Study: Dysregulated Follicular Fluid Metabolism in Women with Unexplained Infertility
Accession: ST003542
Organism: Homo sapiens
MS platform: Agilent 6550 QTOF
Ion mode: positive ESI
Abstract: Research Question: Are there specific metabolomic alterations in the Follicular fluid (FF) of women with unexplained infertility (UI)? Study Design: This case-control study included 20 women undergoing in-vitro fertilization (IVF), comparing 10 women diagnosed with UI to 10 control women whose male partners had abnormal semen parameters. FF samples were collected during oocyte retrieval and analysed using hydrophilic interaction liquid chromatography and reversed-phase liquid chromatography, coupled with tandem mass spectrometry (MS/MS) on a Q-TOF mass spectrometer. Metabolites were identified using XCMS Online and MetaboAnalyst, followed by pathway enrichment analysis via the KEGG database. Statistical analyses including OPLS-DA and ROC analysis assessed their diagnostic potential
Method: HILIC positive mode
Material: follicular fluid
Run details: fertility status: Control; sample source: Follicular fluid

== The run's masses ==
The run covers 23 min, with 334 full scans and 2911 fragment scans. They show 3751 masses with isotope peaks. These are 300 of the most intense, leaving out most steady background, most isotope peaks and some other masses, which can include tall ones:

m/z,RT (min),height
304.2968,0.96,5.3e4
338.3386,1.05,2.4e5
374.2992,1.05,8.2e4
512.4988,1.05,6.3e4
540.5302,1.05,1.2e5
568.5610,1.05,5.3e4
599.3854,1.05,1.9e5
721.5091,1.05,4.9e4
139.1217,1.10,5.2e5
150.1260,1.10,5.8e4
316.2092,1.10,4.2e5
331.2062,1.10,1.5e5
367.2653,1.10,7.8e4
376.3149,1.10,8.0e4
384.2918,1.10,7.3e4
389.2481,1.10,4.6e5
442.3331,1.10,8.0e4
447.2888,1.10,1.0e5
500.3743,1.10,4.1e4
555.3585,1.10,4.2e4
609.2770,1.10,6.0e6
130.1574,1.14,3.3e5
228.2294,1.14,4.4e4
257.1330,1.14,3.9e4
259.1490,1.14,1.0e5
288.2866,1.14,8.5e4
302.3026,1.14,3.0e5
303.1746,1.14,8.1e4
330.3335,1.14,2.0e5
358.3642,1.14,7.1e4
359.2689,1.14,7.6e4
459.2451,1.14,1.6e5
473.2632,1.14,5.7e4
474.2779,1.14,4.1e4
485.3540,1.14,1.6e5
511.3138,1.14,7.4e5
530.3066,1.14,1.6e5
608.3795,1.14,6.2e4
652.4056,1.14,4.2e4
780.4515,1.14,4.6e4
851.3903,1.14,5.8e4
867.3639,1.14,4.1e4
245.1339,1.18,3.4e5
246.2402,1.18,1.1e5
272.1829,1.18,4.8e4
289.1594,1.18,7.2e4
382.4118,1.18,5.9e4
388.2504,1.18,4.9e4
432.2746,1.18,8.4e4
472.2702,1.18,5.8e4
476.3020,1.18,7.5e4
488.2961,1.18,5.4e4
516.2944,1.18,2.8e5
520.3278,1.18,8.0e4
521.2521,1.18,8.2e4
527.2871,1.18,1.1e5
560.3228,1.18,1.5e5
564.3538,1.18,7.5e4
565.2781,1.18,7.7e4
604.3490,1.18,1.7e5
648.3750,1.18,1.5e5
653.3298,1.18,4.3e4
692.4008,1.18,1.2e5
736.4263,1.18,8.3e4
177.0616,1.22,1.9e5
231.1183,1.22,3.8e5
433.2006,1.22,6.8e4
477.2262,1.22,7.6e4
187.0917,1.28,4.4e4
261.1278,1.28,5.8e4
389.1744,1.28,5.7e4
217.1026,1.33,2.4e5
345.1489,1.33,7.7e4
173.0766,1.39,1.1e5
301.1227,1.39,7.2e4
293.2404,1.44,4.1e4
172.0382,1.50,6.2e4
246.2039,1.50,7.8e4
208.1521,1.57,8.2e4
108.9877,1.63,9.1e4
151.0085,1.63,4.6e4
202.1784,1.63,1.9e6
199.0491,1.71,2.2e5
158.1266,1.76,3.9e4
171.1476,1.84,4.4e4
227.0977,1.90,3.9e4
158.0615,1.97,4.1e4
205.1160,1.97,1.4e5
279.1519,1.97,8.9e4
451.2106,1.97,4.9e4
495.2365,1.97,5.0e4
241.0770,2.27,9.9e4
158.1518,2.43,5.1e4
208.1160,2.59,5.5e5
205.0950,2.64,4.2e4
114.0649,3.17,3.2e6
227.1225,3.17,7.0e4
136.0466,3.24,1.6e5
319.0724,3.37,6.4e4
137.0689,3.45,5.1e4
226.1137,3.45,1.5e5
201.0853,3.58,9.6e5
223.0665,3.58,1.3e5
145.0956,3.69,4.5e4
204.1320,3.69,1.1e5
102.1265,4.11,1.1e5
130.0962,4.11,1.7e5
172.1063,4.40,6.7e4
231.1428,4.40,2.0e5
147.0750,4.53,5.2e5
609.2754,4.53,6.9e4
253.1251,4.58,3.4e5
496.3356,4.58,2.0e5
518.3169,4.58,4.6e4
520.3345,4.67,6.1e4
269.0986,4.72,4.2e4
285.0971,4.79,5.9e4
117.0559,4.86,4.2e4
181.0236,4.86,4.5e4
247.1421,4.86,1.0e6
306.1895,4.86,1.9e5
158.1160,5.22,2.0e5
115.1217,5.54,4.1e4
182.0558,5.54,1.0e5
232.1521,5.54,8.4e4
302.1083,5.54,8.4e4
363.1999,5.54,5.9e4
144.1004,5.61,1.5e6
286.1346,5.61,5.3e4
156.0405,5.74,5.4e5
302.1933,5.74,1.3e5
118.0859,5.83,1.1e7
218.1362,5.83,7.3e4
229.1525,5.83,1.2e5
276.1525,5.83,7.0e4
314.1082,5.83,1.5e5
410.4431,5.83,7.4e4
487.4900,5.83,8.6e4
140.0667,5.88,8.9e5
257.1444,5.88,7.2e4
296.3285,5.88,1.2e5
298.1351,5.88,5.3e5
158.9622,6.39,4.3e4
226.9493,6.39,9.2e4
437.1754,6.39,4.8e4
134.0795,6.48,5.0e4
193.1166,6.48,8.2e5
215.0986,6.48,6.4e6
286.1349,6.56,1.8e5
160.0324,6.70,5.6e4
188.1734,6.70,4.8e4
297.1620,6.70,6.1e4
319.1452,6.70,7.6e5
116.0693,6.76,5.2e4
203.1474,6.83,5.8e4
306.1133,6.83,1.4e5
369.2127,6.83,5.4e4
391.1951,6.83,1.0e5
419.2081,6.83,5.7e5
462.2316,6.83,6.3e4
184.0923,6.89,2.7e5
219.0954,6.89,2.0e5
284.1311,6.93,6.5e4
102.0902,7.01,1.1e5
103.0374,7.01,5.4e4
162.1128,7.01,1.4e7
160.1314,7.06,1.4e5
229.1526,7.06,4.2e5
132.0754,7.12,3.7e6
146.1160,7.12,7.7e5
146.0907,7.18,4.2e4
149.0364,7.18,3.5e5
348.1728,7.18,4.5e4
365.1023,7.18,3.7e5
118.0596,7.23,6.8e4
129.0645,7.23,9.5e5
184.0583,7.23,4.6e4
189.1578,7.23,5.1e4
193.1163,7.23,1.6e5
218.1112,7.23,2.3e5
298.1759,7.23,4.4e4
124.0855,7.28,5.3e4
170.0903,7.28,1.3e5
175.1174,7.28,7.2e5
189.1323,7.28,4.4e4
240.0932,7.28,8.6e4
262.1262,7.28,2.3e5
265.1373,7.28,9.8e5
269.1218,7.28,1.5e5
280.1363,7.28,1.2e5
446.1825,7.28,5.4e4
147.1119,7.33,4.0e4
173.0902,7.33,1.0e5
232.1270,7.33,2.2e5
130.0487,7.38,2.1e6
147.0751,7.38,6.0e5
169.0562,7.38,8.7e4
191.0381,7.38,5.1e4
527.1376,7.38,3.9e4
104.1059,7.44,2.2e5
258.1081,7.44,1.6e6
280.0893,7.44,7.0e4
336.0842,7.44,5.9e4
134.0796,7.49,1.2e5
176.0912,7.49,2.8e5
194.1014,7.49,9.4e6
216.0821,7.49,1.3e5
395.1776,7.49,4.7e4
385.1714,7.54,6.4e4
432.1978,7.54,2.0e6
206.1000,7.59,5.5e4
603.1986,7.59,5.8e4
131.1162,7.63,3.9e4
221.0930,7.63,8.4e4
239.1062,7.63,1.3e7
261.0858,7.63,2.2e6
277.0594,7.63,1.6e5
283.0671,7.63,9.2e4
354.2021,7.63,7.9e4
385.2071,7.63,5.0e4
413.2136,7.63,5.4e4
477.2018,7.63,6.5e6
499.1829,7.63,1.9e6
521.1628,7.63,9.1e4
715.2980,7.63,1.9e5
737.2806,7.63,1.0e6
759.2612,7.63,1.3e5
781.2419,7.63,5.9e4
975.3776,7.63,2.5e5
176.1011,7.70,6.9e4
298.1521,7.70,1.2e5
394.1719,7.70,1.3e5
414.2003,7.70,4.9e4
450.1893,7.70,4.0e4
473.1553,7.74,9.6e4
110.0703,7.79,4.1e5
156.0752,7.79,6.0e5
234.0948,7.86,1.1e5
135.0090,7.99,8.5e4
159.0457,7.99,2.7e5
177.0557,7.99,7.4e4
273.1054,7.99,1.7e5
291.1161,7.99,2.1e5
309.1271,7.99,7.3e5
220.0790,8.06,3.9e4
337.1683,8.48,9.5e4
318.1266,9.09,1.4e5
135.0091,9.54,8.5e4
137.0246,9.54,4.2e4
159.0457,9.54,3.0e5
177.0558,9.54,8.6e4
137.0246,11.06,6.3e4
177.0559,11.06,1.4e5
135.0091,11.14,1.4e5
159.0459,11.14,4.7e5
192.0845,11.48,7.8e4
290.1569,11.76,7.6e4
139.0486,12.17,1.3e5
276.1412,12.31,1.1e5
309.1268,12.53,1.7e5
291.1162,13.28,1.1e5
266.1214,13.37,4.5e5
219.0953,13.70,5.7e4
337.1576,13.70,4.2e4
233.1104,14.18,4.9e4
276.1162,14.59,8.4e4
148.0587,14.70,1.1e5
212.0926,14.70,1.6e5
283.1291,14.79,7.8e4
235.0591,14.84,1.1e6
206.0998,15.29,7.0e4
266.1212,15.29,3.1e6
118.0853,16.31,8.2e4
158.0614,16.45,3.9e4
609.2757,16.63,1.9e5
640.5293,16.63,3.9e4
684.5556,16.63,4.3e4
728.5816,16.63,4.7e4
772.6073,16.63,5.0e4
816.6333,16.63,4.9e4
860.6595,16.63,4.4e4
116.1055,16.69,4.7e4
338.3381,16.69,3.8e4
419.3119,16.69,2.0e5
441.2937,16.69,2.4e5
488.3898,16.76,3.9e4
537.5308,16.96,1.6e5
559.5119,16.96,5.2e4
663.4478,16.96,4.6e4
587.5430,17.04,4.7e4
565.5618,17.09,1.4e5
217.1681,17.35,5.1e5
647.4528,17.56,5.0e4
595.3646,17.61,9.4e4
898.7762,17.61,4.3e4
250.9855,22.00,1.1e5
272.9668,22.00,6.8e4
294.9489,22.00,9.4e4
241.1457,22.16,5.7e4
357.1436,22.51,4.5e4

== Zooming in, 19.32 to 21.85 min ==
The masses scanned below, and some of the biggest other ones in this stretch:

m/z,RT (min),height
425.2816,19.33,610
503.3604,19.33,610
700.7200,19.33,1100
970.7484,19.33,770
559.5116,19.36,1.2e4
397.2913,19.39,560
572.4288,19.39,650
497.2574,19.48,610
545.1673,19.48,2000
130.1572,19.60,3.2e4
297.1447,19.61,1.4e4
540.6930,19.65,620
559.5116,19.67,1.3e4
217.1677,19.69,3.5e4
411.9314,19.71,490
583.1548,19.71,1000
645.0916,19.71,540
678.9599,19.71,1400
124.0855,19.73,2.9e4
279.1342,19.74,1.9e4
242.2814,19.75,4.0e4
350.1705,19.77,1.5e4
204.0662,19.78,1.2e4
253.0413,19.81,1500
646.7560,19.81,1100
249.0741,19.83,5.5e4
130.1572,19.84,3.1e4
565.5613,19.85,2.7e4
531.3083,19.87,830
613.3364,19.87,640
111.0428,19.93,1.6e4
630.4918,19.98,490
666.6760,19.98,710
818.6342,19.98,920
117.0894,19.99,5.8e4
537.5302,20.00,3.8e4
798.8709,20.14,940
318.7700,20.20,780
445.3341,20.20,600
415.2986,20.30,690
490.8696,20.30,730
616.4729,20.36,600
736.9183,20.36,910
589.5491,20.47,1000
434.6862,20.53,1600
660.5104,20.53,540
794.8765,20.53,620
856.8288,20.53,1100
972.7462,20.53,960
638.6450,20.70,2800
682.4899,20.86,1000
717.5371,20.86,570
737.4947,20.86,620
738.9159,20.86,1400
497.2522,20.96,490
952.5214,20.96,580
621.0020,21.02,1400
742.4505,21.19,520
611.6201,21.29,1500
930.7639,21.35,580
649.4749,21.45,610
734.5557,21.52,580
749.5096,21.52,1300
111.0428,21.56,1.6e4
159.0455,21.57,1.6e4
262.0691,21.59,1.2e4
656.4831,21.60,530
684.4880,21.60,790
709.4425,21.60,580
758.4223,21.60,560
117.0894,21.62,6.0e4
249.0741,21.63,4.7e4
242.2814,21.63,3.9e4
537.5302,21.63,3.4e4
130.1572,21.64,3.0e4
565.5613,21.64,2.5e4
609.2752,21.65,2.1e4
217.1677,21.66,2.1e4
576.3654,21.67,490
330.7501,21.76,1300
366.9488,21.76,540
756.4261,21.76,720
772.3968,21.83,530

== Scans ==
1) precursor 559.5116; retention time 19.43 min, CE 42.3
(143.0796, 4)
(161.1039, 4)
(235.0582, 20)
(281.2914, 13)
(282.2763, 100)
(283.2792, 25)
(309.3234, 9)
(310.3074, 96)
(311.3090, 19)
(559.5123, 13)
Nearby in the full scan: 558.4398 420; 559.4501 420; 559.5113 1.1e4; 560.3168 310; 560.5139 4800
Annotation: C34H68N2NaO2+; most likely C34H68N2O2 as [M+Na]+. No structure assigned. Another ion of the same compound would help confirm this.

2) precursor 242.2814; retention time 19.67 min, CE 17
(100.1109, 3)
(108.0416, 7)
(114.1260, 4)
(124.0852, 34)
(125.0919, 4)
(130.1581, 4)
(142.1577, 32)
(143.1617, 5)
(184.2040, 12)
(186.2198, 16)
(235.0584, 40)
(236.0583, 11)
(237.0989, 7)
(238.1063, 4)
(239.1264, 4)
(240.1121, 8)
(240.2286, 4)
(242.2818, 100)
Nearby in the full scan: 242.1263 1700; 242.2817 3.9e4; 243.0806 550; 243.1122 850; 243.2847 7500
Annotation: Assigned product ions: 186.2198 C12H28N+, 184.2040 C12H26N+, 142.1577 C9H20N+. Tentative composition C16H36N+.

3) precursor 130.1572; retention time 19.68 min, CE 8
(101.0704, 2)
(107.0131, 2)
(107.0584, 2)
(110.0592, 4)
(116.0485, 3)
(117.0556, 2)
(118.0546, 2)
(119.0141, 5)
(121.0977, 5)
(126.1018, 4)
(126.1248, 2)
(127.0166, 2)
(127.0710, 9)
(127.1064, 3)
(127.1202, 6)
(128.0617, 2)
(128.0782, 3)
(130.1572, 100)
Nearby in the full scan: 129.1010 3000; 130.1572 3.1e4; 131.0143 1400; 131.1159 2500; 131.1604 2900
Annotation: Unknown.

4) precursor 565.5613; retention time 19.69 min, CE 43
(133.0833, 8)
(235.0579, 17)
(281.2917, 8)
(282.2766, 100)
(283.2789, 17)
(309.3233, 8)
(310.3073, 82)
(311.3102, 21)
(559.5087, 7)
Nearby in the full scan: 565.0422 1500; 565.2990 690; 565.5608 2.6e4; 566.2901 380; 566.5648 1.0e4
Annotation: [M+H]+ of C36H72N2O2; a weak lead is N-[2-(hexadecanoylamino)ethyl]octadecanamide, CCCCCCCCCCCCCCCCCC(=O)NCCNC(=O)CCCCCCCCCCCCCCC or something close to it. Likely class: Fatty Acyls.

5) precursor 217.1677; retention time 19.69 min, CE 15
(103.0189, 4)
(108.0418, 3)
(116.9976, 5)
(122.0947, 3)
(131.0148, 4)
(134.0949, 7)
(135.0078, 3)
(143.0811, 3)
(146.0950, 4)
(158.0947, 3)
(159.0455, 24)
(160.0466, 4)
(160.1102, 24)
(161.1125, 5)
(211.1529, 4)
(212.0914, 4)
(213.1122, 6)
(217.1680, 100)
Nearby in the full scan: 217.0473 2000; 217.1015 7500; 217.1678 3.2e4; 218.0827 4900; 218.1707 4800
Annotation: Losses from the precursor: C3H9N to 158.0947. Small ions: 160.1102 C11H14N+, 158.0947 C11H12N+, 146.0950 C10H12N+, 134.0949 C9H12N+, 122.0947 C8H12N+.

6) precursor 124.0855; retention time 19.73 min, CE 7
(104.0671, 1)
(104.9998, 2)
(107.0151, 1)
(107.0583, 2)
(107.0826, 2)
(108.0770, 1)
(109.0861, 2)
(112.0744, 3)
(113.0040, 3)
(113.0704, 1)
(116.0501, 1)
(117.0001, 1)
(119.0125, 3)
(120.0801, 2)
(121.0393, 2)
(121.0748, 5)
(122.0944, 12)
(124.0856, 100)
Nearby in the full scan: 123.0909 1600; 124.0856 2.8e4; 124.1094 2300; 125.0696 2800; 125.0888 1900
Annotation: Tentative composition C6H10N3+. Another ion of the same compound would help confirm this.

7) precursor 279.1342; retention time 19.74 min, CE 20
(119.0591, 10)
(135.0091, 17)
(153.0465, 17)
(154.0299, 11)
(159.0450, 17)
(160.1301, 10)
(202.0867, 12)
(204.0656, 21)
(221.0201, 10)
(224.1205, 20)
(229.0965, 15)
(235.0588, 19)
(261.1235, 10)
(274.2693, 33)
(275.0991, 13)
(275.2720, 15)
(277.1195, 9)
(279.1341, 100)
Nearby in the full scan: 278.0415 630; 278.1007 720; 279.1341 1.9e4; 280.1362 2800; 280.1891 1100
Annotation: Losses from the precursor: H2O to 261.1235. Small ions: 119.0591 C7H7N2+.

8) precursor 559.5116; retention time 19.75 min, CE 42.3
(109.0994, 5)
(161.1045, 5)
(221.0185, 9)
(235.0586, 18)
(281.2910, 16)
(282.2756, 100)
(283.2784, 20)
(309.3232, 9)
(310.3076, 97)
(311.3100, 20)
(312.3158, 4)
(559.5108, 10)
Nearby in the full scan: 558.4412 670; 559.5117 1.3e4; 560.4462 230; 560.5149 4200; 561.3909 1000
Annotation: C34H68N2NaO2+; most likely C34H68N2O2 as [M+Na]+. No structure assigned. Another ion of the same compound would help confirm this.

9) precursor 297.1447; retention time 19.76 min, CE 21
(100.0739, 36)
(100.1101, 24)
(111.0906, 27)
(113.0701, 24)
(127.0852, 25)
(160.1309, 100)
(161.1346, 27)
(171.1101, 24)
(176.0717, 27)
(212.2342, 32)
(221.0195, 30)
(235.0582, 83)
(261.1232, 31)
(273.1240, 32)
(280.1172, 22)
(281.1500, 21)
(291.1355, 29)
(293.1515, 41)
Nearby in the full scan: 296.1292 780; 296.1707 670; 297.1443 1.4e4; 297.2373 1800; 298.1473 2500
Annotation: Tentative composition C19H21O3+. This spectrum alone may not be enough to confirm it. Much of the strong signal is not assigned to this ion.

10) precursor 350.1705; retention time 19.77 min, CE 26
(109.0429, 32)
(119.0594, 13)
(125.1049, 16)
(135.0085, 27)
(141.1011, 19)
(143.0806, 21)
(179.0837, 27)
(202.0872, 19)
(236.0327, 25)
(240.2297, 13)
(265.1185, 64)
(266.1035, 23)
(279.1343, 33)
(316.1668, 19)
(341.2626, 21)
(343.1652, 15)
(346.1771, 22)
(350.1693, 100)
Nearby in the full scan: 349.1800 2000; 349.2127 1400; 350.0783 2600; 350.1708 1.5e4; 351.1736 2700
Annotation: Small ions: 119.0594 C7H7N2+.

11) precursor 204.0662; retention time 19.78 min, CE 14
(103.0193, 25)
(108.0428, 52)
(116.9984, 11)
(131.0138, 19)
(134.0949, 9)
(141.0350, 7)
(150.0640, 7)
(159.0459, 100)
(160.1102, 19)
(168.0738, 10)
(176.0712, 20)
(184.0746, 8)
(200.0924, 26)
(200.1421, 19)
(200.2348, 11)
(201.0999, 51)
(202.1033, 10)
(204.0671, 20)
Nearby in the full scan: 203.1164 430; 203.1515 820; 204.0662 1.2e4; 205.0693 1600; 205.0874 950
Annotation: Losses from the precursor: CO to 176.0712, CH3NO to 159.0459.

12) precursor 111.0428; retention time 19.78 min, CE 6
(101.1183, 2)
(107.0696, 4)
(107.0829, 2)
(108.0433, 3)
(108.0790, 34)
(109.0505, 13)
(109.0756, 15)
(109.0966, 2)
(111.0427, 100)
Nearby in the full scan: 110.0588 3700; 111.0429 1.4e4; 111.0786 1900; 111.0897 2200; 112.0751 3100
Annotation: No annotation.

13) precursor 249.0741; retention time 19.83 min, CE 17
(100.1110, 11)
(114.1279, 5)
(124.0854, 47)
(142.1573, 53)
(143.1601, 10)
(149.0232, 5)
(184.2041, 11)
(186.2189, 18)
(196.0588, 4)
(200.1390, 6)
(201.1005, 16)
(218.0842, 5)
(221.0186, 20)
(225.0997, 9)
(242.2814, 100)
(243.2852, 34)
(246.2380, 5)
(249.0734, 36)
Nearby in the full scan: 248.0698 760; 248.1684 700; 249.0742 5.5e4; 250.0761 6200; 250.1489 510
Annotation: Small ions: 124.0854 C6H10N3+, 100.1110 C6H14N+.

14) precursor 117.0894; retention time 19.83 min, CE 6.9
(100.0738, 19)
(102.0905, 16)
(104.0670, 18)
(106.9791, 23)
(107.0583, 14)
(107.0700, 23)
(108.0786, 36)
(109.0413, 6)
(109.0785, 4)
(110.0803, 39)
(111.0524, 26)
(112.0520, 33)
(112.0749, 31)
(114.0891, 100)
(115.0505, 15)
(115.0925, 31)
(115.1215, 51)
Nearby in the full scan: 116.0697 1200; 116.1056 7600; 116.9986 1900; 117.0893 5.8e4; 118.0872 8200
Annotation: Unassigned.

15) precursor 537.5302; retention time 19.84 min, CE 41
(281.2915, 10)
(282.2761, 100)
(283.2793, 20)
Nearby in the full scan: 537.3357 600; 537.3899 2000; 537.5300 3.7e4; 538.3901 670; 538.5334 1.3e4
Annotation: [M+H]+ of C34H68N2O2; a weak lead is N-[2-(hexadecanoylamino)ethyl]hexadecanamide, CCCCCCCCCCCCCCCC(=O)NCCNC(=O)CCCCCCCCCCCCCCC or something close to it. Likely class: Fatty Acyls. A better scan would help confirm this.

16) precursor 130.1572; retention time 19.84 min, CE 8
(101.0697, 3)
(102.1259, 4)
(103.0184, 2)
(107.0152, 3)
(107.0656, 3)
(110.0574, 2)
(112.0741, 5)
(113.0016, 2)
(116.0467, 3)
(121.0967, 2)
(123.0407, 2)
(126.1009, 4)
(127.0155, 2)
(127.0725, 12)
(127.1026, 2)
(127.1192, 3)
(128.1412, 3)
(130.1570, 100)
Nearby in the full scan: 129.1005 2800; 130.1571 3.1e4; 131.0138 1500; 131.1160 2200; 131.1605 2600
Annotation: Losses from the precursor: C2H4 to 102.1259. Small ions: 102.1259 C6H16N+.

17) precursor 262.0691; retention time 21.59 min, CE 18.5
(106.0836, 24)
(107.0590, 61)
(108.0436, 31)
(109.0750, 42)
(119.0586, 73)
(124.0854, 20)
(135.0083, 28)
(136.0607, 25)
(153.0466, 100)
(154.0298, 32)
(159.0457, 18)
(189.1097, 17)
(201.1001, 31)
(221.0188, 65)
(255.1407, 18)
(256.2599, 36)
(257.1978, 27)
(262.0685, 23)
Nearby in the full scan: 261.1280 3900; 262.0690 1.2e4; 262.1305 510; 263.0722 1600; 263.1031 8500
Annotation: Small ions: 124.0854 C6H10N3+, 119.0586 C7H7N2+, 109.0750 C6H9N2+, 108.0436 C6H6NO+, 107.0590 C6H7N2+.

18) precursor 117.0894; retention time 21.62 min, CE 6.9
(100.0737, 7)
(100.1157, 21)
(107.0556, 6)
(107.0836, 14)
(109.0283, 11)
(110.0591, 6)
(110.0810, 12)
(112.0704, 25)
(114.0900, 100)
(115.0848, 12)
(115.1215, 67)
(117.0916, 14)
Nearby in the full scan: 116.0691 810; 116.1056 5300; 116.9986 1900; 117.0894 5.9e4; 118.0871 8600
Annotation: No confident match or formula.

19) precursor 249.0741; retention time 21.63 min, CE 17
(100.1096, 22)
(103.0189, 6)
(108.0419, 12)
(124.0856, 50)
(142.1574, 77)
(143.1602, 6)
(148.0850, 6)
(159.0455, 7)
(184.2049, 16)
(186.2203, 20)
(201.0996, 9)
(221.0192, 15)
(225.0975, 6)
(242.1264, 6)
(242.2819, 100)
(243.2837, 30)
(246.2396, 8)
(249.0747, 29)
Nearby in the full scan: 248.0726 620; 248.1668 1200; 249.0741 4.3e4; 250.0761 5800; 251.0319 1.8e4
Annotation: Small ions: 124.0856 C6H10N3+.

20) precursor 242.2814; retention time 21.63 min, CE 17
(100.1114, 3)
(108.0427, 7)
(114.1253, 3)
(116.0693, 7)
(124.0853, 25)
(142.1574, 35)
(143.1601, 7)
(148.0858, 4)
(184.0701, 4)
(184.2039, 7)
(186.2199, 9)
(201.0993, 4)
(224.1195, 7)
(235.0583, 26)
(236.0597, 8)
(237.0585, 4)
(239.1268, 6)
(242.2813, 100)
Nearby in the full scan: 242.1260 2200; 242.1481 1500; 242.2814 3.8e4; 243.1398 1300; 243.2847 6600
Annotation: Assigned product ions: 186.2199 C12H28N+, 184.2039 C12H26N+, 142.1574 C9H20N+, 100.1114 C6H14N+. Tentative composition C16H36N+.

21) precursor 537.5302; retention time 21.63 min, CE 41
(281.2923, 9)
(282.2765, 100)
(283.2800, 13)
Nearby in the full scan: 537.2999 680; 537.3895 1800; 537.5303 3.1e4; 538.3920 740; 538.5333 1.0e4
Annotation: [M+H]+ of C34H68N2O2; a weak lead is N-[2-(hexadecanoylamino)ethyl]hexadecanamide, CCCCCCCCCCCCCCCC(=O)NCCNC(=O)CCCCCCCCCCCCCCC or something close to it. Likely class: Fatty Acyls. A better scan would help confirm this.

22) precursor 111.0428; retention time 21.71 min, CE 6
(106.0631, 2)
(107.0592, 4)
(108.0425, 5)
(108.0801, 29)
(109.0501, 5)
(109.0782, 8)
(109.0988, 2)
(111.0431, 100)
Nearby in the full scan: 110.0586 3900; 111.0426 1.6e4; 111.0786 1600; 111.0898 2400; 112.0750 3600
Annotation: Unassigned.

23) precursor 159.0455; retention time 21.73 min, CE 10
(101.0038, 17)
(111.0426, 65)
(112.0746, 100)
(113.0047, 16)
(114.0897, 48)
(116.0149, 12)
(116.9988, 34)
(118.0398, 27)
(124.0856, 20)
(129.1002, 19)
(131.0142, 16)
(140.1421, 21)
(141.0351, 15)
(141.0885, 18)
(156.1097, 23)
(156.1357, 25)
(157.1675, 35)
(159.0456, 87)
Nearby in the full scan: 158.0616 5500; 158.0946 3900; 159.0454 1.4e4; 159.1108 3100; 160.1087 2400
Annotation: Losses from the precursor: C2H4 to 131.0142, C3H6 to 116.9988, C2H6O to 113.0047, CH4S to 111.0426.

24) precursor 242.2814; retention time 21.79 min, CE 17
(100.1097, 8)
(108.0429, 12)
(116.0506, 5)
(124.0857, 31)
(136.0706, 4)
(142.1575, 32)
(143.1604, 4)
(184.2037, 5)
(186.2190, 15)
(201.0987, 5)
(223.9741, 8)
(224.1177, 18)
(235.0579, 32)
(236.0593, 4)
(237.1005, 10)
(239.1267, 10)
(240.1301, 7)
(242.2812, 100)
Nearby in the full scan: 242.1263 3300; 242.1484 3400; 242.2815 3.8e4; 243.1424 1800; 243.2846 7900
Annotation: Tentative composition C16H36N+.

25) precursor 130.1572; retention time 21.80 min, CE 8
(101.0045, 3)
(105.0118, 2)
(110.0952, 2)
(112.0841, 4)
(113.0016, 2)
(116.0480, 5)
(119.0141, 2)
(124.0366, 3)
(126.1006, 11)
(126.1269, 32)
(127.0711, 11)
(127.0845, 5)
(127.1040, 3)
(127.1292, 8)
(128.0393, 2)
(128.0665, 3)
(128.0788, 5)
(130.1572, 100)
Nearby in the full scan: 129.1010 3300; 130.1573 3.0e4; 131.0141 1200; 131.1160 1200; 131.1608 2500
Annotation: No annotation.

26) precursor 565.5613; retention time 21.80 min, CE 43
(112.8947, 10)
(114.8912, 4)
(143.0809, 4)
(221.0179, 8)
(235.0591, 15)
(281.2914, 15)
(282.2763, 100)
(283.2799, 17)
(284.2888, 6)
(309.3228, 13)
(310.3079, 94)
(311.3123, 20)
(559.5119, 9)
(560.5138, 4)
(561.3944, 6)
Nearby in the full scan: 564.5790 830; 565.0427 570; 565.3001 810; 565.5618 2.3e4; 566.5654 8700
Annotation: [M+H]+ of C36H72N2O2; a weak lead is N-[2-(hexadecanoylamino)ethyl]octadecanamide, CCCCCCCCCCCCCCCCCC(=O)NCCNC(=O)CCCCCCCCCCCCCCC or something close to it. Likely class: Fatty Acyls.

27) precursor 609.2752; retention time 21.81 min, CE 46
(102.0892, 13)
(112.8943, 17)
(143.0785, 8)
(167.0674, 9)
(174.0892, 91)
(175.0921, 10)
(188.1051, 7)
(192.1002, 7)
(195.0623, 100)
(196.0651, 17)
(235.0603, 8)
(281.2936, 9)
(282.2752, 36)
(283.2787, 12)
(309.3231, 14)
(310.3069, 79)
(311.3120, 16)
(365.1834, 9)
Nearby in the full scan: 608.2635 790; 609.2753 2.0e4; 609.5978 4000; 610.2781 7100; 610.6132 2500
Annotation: Ion formula C33H41N2O9+; adduct and structure open. A better scan would help confirm this.

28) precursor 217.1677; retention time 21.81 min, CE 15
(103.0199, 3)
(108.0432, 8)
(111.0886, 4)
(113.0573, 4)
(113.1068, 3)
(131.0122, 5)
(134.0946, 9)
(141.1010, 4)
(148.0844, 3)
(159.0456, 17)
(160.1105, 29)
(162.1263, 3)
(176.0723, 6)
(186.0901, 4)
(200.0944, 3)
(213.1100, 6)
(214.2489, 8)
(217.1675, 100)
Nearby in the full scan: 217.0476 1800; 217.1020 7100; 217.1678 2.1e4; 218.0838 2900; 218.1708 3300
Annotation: Tentative composition C14H21N2+. This spectrum alone may not be enough to confirm it.

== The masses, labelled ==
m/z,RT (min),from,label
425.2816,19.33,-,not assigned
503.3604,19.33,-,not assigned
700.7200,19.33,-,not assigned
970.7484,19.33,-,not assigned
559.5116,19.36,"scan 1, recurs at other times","probably C34H68N2O2 [M+Na]+ (perhaps background, or a peak's tail)"
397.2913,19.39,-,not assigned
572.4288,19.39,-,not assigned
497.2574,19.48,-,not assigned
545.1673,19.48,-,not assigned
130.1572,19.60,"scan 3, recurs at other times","not assigned (perhaps background, or a peak's tail)"
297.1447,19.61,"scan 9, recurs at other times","tentatively C19H21O3+ (the spectrum may be mixed) (perhaps background, or a peak's tail)"
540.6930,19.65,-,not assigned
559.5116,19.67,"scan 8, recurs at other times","probably C34H68N2O2 [M+Na]+ (perhaps background, or a peak's tail)"
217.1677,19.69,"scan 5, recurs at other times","not assigned (perhaps background, or a peak's tail)"
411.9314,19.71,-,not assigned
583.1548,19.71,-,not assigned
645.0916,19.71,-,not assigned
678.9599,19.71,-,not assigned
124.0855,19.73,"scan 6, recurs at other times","tentatively C6H10N3+ (perhaps background, or a peak's tail)"
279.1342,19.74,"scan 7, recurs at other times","not assigned (perhaps background, or a peak's tail)"
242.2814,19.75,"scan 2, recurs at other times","tentatively C16H36N+ (perhaps background, or a peak's tail)"
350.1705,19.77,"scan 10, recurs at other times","not assigned (perhaps background, or a peak's tail)"
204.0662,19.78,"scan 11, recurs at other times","not assigned (perhaps background, or a peak's tail)"
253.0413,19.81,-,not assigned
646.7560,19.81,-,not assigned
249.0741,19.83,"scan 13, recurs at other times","not assigned (perhaps background, or a peak's tail)"
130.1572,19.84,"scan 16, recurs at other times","not assigned (perhaps background, or a peak's tail)"
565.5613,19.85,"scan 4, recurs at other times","tentatively N-[2-(hexadecanoylamino)ethyl]octadecanamide or an isomer, C36H72N2O2 [M+H]+, usually a lab contaminant (perhaps background, or a peak's tail)"
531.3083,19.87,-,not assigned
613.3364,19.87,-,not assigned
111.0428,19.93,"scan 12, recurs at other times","not assigned (perhaps background, or a peak's tail)"
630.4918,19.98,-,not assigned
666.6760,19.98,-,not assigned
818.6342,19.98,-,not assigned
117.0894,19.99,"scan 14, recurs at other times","not assigned (perhaps background, or a peak's tail)"
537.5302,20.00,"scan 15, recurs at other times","tentatively N-[2-(hexadecanoylamino)ethyl]hexadecanamide or an isomer, C34H68N2O2 [M+H]+, usually a lab contaminant (perhaps background, or a peak's tail)"
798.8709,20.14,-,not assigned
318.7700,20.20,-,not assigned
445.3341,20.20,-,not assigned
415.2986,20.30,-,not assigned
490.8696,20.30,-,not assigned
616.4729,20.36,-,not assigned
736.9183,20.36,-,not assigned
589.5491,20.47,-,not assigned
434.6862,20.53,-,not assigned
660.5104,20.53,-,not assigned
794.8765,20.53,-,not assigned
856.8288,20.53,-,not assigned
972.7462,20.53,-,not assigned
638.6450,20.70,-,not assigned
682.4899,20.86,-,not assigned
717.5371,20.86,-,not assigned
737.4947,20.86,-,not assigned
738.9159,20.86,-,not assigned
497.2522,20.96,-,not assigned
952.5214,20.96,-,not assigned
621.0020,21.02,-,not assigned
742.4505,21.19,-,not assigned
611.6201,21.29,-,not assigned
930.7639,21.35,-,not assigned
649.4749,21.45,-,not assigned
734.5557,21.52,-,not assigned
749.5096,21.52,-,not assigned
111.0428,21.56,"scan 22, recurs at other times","not assigned (perhaps background, or a peak's tail)"
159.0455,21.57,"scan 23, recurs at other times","not assigned (perhaps background, or a peak's tail)"
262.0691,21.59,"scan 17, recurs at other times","not assigned (perhaps background, or a peak's tail)"
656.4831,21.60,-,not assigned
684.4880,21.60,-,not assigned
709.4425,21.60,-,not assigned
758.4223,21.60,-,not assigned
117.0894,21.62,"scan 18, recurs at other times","not assigned (perhaps background, or a peak's tail)"
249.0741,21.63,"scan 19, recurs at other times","not assigned (perhaps background, or a peak's tail)"
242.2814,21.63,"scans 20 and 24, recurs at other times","tentatively C16H36N+ (perhaps background, or a peak's tail)"
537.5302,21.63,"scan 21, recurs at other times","tentatively N-[2-(hexadecanoylamino)ethyl]hexadecanamide or an isomer, C34H68N2O2 [M+H]+, usually a lab contaminant (perhaps background, or a peak's tail)"
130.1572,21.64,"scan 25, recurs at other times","not assigned (perhaps background, or a peak's tail)"
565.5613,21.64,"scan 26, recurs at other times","tentatively N-[2-(hexadecanoylamino)ethyl]octadecanamide or an isomer, C36H72N2O2 [M+H]+, usually a lab contaminant (perhaps background, or a peak's tail)"
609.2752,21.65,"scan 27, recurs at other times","probably C33H41N2O9+ (perhaps background, or a peak's tail)"
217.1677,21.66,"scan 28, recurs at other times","tentatively C14H21N2+ (perhaps background, or a peak's tail)"
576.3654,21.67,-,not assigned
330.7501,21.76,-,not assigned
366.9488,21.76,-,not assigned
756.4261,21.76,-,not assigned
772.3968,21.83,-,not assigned